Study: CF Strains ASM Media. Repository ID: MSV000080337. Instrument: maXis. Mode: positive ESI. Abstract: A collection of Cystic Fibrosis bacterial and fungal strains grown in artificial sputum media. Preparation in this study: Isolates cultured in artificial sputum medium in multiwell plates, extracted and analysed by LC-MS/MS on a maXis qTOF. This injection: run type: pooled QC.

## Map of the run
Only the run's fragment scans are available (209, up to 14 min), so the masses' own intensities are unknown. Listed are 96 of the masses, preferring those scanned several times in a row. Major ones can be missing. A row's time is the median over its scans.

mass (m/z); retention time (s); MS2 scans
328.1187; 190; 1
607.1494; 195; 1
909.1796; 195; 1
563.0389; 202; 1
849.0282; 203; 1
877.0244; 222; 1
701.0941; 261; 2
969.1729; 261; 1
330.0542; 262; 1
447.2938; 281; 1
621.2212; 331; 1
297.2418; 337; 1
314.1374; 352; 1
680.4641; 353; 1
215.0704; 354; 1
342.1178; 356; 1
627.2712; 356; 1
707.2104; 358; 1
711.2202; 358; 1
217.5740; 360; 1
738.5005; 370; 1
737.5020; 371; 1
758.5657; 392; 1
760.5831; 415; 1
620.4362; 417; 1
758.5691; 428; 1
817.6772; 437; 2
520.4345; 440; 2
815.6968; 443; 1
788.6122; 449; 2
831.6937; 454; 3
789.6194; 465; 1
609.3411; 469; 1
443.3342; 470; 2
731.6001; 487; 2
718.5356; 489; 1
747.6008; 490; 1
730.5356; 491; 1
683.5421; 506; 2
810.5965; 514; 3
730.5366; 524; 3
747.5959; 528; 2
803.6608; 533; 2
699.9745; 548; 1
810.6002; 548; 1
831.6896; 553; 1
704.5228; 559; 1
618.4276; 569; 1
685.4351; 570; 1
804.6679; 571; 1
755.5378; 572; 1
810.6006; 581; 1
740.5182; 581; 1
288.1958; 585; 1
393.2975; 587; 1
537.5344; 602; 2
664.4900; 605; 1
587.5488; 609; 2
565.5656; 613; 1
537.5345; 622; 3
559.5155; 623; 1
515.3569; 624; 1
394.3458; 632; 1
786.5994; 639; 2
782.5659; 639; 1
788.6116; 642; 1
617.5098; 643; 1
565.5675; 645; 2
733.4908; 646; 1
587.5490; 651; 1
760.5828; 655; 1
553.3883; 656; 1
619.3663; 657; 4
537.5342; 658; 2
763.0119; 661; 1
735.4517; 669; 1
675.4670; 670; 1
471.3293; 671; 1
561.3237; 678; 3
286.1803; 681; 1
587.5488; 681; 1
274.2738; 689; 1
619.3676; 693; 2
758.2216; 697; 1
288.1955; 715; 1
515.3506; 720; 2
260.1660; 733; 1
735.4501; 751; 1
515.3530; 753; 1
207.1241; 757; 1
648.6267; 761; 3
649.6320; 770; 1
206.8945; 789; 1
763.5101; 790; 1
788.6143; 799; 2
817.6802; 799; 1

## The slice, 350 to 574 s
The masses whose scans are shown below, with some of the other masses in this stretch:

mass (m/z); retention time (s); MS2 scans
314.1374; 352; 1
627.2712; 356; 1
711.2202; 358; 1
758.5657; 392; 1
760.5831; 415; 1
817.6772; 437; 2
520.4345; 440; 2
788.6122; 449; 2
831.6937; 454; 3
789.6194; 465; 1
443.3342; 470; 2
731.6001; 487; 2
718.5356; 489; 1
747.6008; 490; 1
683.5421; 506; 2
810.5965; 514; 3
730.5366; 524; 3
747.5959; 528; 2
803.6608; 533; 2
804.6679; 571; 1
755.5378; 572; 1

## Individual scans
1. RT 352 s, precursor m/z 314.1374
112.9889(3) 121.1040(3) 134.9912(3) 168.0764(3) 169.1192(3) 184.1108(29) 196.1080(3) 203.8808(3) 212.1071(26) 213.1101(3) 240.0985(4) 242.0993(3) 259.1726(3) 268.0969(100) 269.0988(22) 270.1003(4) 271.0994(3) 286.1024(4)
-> [M+H]+ of C18H19NO4, probably Coumarin 314, CCOC(=O)c1cc2cc3c4c(c2oc1=O)CCCN4CCC3. Confidence 0.80. Class: Coumarins and derivatives. This scan alone may not settle the call.
Possible structures for C18H19NO4 [M+H]+ (probability):
- Coumarin 314, CCOC(=O)c1cc2cc3c4c(c2oc1=O)CCCN4CCC3 (80%)
- other (20%)
Peak assignments:
- 268.0969 = C16H14NO3+
- 212.1071 = C14H14NO+
- 184.1108 = C13H14N+

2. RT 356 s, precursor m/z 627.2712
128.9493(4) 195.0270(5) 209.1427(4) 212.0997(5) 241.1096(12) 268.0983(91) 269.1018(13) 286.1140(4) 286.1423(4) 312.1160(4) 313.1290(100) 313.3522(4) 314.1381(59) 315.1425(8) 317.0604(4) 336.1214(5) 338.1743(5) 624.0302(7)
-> Elutes with scan 1, and together they fit one molecule, C18H19NO4, as [M+H]+ there and [2M+H]+ here. So this ion is probably C36H39N2O8+.
Peak assignments:
- 338.1743 = C21H24NO3+
- 336.1214 = C20H18NO4+
- 314.1381 = C18H20NO4+
- 313.1290 = C15H21O7+
- 286.1423 = C17H20NO3+
- 268.0983 = C16H14NO3+

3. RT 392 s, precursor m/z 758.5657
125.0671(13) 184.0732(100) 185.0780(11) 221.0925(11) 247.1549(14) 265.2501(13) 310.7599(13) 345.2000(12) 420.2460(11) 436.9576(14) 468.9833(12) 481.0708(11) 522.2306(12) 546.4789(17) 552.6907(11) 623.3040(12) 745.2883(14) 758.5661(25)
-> Lipid: PC 34:2 (C42H80NO8P, [M+H]+).
Peak assignments:
- 758.5661 = precursor
- 247.1549 = C12H23O5+
- 221.0925 = C9H18O4P+
- 184.0732 = C5H15NO4P+

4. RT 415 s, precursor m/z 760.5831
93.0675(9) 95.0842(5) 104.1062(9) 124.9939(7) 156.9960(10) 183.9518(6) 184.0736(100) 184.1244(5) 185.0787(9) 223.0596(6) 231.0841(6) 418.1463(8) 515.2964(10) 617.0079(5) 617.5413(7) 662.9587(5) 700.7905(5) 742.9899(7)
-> phosphatidylcholine; PC 34:1; C42H82NO8P; [M+H]+.
Peak assignments:
- 223.0596 = C11H11O5+
- 184.0736 = C5H15NO4P+
- 104.1062 = C5H14NO+
- 95.0842 = C7H11+

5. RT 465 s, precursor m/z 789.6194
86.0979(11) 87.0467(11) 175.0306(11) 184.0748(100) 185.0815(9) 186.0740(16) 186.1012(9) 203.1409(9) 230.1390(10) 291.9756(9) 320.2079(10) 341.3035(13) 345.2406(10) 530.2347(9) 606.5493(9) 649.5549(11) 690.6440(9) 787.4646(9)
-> A weak lead: PC 36:1, C44H86NO8P, [M+H]+. What was isolated is the M+1 isotope of that ion. Confidence 0.57.

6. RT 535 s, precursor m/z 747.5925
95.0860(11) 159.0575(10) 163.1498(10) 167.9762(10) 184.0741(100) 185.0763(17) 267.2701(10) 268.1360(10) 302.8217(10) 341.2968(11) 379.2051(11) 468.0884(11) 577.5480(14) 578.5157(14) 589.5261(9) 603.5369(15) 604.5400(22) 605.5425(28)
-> Small ions: 95.0860 C7H11+. No confident formula. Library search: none.

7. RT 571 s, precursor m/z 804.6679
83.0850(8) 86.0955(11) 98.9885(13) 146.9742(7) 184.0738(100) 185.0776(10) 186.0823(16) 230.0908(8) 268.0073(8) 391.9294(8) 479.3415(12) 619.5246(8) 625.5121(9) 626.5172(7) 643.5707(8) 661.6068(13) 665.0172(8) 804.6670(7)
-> Ion formula probably C45H92N2O7P+.

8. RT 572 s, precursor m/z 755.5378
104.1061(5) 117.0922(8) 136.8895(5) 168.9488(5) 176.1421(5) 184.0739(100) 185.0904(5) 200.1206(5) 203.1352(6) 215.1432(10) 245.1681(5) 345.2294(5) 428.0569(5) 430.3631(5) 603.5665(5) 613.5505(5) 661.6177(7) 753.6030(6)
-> Ion formula probably C41H76N2O8P+. Confidence 0.57.
Peak assignments:
- 613.5505 = C36H73N2O5+
- 215.1432 = C15H19O+
- 184.0739 = C5H15NO4P+
- 176.1421 = C12H18N+
- 117.0922 = C6H13O2+
- 104.1061 = C5H14NO+

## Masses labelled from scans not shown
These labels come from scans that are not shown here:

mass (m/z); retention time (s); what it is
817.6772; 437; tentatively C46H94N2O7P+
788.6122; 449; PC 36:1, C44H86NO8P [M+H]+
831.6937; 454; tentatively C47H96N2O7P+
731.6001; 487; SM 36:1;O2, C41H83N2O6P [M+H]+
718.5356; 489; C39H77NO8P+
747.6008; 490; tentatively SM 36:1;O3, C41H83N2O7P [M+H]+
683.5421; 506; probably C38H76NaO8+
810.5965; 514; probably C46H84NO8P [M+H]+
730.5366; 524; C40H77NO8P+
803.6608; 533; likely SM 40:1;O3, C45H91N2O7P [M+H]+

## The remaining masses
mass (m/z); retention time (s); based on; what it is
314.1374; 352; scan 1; likely Coumarin 314, C18H19NO4 [M+H]+, usually a lab contaminant
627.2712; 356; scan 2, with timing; probably [2M+H]+ of the molecule that gives 314.1374 (likely Coumarin 314), usually a lab contaminant
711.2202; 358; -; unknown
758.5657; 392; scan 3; PC 34:2, C42H80NO8P [M+H]+
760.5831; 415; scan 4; PC 34:1, C42H82NO8P [M+H]+
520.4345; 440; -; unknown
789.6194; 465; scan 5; perhaps an isotope peak of C44H87NO8P+
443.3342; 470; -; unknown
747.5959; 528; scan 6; unknown
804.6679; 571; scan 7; perhaps an isotope peak of C45H92N2O7P+
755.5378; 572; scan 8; tentatively C41H76N2O8P+

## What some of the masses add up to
- At 352 s, 2 masses probably come from one molecule, likely Coumarin 314 (C18H19NO4), usually a lab contaminant: 314.1374 [M+H]+ and 627.2712 [2M+H]+.